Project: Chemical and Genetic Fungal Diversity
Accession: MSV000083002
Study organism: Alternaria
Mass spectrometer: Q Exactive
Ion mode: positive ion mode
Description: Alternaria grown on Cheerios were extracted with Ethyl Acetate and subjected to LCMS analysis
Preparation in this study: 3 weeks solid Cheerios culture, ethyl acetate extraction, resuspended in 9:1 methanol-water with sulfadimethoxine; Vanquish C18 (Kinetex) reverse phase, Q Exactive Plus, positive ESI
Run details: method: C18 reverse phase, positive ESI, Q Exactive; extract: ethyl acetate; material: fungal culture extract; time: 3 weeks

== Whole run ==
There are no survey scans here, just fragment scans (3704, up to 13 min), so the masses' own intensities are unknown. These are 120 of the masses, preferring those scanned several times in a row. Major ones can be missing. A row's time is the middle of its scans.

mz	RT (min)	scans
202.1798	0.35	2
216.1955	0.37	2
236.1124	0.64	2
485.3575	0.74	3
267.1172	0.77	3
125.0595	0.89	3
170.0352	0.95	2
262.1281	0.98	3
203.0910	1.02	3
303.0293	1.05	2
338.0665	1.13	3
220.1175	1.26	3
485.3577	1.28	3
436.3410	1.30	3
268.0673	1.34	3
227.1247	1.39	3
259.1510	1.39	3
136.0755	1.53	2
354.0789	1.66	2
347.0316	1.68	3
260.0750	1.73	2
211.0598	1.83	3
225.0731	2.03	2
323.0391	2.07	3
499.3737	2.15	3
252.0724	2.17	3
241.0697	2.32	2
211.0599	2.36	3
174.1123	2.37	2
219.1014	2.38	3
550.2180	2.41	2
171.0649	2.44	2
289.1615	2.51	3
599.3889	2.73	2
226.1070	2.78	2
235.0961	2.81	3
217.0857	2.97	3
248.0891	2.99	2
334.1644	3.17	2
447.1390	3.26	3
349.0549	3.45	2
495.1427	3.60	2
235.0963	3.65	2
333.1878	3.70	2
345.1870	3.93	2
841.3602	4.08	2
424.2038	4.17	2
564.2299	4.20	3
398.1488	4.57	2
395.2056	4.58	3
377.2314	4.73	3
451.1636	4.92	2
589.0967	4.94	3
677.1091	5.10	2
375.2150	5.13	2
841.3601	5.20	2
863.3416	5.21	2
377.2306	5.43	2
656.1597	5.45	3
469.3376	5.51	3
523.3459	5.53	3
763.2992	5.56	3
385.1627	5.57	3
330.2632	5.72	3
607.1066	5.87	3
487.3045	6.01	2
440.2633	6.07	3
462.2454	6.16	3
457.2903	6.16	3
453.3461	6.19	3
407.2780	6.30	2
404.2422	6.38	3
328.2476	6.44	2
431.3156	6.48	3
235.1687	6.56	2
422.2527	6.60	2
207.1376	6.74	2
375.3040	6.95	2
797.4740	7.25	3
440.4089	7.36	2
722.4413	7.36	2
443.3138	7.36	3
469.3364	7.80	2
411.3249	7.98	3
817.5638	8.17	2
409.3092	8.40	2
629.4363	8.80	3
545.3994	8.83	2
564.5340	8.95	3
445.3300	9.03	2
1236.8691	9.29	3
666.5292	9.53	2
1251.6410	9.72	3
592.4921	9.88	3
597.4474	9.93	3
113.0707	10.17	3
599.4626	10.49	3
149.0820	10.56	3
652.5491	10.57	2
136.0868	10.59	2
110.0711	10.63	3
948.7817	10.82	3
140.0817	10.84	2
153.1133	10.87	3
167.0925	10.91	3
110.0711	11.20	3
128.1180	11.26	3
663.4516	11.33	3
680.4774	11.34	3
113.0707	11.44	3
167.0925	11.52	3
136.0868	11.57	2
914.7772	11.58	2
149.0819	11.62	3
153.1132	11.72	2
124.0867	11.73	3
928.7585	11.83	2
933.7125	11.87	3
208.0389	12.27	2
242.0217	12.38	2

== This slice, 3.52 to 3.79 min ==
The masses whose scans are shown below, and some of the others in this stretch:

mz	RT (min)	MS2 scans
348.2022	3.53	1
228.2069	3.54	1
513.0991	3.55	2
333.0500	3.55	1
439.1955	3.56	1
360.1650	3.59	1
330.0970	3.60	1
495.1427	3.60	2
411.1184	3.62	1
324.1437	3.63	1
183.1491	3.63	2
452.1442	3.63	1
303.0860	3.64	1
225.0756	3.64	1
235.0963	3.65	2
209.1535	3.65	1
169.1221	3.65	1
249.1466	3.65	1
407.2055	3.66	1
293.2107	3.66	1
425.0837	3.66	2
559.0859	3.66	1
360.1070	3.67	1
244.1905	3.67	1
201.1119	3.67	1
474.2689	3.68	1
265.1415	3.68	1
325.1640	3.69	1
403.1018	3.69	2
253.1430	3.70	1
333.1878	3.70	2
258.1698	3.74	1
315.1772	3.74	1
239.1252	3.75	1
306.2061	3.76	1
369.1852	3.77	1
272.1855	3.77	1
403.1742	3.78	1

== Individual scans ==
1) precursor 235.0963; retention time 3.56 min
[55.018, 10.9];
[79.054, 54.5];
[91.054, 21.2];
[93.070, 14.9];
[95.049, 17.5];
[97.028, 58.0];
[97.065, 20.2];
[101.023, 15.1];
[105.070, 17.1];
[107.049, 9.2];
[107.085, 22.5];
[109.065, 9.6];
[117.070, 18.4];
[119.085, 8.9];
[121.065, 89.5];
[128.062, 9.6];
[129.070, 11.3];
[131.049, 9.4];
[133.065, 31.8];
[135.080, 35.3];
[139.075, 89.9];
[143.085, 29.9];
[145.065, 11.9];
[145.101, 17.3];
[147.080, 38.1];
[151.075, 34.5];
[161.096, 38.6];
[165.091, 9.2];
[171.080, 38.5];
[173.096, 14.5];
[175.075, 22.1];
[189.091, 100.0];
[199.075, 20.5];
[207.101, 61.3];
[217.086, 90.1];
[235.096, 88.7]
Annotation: Assigned product ions: 217.086 C13H13O3+, 189.091 C12H13O2+, 139.075 C8H11O2+. Composition C13H15O4+; not identified further. Confidence 1.00.

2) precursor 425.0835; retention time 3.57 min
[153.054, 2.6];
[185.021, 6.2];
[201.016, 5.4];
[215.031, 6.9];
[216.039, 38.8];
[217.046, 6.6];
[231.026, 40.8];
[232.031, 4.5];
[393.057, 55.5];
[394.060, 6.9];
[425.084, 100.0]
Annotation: Fragments: 393.057 C19H14NaO8+, 231.026 C10H8NaO5+, 215.031 C10H8NaO4+, 201.016 C9H6NaO4+, 185.021 C9H6NaO3+, 153.054 C8H9O3+. Likely formula C20H18O9 ([M+Na]+, ion C20H18NaO9+). Confidence 0.99.

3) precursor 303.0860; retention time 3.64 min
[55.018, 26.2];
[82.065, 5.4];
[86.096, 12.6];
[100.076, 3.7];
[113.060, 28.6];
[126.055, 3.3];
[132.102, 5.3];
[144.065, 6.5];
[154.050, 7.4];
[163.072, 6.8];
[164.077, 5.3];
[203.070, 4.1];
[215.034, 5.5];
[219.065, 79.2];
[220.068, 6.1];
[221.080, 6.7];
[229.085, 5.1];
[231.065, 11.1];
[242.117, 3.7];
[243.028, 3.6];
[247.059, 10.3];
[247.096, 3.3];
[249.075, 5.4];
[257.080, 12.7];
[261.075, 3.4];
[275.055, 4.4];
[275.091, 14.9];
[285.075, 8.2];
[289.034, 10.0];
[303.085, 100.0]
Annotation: Fragment formulas: 219.065 C12H11O4+, 113.060 C6H9O2+, 55.018 C3H3O+. Ion C16H15O6+; neutral C16H14O6, RDBE 10; structure open.

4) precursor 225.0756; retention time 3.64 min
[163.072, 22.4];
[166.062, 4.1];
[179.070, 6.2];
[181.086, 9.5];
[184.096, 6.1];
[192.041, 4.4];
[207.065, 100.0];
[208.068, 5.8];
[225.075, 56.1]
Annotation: Assigned ions: 207.065 C11H11O4+, 181.086 C10H13O3+, 179.070 C10H11O3+. Composition C11H13O5+; not identified further. Confidence 1.00.

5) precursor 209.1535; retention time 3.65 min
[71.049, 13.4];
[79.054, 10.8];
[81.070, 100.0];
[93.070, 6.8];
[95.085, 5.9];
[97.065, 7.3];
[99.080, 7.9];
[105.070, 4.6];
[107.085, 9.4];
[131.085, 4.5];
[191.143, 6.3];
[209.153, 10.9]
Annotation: Composition C13H21O2+; not identified further. Confidence 1.00.

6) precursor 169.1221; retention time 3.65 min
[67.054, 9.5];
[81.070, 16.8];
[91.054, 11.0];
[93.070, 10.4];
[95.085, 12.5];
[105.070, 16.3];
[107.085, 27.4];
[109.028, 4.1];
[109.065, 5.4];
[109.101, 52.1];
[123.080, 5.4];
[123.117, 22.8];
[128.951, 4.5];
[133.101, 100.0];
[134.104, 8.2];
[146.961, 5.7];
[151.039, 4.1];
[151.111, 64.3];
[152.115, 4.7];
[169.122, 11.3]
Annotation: Peaks explained: 151.111 C10H15O+, 133.101 C10H13+. Likely formula C10H16O2 ([M+H]+, ion C10H17O2+). Confidence 0.93. Class: Lactones.

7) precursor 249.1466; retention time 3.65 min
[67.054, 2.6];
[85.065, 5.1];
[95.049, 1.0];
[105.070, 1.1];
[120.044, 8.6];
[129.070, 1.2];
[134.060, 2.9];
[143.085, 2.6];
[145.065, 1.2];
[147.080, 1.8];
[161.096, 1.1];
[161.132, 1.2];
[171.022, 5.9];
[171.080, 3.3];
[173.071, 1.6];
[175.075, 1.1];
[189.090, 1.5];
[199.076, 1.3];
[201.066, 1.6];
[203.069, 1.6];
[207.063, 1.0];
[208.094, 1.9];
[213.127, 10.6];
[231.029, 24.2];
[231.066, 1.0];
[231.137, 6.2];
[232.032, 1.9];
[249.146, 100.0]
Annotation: Best ion formula, uncertain: C13H22NaO3+. This ion alone may not settle the call.

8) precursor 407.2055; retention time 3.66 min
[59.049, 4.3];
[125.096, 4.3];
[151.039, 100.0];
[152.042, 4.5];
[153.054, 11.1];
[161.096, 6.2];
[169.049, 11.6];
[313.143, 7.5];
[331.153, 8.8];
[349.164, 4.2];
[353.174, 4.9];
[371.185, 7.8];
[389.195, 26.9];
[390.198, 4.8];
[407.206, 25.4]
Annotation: Fragments: 389.195 C22H29O6+, 151.039 C8H7O3+. Likely formula C22H30O7 ([M+H]+, ion C22H31O7+). Confidence 0.96.

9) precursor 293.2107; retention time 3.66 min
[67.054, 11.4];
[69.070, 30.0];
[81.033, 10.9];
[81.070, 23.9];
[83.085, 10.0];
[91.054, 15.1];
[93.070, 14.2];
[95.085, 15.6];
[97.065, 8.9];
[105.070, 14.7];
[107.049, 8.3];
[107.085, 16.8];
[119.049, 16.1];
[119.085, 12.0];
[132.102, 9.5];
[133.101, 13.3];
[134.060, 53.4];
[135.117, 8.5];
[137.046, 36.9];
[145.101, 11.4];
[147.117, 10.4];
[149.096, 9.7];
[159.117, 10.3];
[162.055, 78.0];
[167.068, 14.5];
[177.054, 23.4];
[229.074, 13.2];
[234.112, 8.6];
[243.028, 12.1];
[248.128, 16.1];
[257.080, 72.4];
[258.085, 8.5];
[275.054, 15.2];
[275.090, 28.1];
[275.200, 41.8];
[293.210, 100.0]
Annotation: Neutral losses: H2O to 275.200. Best ion formula, uncertain: C18H29O3+.

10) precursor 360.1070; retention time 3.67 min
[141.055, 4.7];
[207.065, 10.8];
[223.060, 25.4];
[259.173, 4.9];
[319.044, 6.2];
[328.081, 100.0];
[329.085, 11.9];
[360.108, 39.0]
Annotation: Neutral losses: CH4O to 328.081. Assigned product ions: 328.081 C17H14NO6+, 223.060 C11H11O5+, 207.065 C11H11O4+, 141.055 C7H9O3+. Likely formula C18H17NO7 ([M+H]+, ion C18H18NO7+). Confidence 0.73.
Ranked candidates for C18H17NO7 [M+H]+:
  COC(=O)c1cc(Oc2ccc(C(=O)OC)cc2N)cc(C(=O)OC)c1, p=0.43
  other, p=0.57

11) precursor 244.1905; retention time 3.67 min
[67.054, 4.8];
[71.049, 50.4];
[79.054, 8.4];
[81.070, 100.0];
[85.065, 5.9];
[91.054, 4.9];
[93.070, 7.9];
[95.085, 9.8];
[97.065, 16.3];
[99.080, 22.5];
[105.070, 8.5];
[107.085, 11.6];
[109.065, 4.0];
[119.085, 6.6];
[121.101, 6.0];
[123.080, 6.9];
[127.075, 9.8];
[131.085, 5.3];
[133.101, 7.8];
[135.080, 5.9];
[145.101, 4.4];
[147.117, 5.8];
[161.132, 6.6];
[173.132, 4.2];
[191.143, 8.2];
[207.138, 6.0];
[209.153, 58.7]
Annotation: Assigned ions: 209.153 C13H21O2+, 81.070 C6H9+. Likely formula C13H22O3 ([M+NH4]+, ion C13H26NO3+). Confidence 0.99.

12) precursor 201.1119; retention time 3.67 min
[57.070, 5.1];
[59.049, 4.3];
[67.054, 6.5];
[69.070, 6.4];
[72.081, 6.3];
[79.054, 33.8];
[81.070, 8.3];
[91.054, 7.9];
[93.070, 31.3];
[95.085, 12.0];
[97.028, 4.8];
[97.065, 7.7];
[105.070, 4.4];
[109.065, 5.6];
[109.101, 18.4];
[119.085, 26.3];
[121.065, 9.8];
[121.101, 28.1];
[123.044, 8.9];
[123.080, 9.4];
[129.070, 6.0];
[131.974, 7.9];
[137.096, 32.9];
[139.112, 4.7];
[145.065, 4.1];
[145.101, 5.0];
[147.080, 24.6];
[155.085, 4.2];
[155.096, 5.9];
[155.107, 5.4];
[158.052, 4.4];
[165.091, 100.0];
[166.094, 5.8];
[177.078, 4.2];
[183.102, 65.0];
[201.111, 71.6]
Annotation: Fragment formulas: 183.102 C10H15O3+, 165.091 C10H13O2+, 137.096 C9H13O+, 79.054 C6H7+. Composition C10H17O4+; not identified further. Confidence 1.00.

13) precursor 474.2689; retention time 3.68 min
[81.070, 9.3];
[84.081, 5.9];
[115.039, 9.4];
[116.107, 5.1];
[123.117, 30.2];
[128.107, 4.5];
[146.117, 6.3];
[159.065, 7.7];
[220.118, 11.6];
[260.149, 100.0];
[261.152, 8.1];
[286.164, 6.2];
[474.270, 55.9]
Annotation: Fragments: 260.149 C12H22NO5+, 220.118 C9H18NO5+, 159.065 C7H11O4+, 123.117 C9H15+, 115.039 C5H7O3+, 81.070 C6H9+. Likely formula C23H39NO9 ([M+H]+, ion C23H40NO9+). Confidence 0.93. Class: Carboxylic acids and derivatives.
Ranked candidates for C23H39NO9 [M+H]+:
  COC(=O)CCC(=O)OCCOCCN1C(C)(C)CC(OC(=O)CCC(=O)OC)CC1(C)C (in silico), p=0.22
  other, p=0.78

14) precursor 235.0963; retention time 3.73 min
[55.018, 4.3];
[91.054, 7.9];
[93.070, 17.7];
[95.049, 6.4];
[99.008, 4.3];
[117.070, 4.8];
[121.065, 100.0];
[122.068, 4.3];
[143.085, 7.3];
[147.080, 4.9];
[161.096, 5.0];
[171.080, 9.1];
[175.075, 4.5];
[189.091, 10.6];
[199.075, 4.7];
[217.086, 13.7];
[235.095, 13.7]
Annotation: Peaks explained: 121.065 C8H9O+, 93.070 C7H9+. Composition C13H15O4+; not identified further. Confidence 1.00.

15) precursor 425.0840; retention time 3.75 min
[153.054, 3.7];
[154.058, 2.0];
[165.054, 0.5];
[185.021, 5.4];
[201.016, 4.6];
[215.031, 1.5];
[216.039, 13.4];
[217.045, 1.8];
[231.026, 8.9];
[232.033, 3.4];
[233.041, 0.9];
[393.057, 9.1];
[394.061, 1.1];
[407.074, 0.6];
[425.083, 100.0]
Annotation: Peaks explained: 393.057 C19H14NaO8+, 231.026 C10H8NaO5+, 185.021 C9H6NaO3+. Likely formula C20H18O9 ([M+Na]+, ion C20H18NaO9+). Confidence 0.99.

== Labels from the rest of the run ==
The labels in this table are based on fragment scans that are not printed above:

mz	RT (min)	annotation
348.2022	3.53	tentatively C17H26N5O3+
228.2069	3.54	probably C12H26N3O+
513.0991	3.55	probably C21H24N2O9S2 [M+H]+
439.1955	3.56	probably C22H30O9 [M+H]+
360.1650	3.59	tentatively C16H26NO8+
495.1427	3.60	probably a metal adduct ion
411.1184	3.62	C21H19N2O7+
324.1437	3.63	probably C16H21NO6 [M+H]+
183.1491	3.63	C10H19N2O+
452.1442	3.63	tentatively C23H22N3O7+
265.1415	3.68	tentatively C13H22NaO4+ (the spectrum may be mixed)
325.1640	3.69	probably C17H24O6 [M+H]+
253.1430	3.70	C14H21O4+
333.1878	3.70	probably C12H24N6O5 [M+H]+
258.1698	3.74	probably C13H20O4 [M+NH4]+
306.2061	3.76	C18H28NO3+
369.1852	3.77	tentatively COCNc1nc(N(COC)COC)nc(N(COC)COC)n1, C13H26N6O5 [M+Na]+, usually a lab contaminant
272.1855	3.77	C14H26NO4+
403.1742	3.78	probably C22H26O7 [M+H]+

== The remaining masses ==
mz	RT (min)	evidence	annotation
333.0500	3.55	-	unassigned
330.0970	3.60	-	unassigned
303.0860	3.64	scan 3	C16H15O6+
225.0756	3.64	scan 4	C11H13O5+
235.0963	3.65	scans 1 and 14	C13H15O4+
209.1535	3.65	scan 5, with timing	probably [M+H-H2O]+ of the molecule that gives 244.1905 (C13H22O3)
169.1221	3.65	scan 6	probably C10H16O2 [M+H]+
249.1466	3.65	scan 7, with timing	probably [M+Na]+ of the molecule that gives 244.1905 (C13H22O3)
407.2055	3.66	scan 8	probably C22H30O7 [M+H]+
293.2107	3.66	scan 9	tentatively C18H29O3+
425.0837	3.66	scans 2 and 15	probably C20H18O9 [M+Na]+
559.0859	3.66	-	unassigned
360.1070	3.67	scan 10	probably C18H17NO7 [M+H]+
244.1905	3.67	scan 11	probably C13H22O3 [M+NH4]+
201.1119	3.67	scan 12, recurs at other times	C10H17O4+ (perhaps background, or a peak's tail)
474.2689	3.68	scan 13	probably C23H39NO9 [M+H]+
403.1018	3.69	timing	probably [M+H]+ of the molecule that gives 425.0837 (C20H18O9)
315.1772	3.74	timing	probably [M+H-H2O]+ of the molecule that gives 333.1878 (C12H24N6O5)
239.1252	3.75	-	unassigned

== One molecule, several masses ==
- At 3.66 min, 2 masses probably come from one molecule, C20H18O9: 425.0837 [M+Na]+ and 403.1018 [M+H]+.
- At 3.67 min, 3 masses probably come from one molecule, C13H22O3: 244.1905 [M+NH4]+, 249.1466 [M+Na]+ and 209.1535 [M+H-H2O]+.
- At 3.70 min, 2 masses probably come from one molecule, C12H24N6O5: 333.1878 [M+H]+ and 315.1772 [M+H-H2O]+.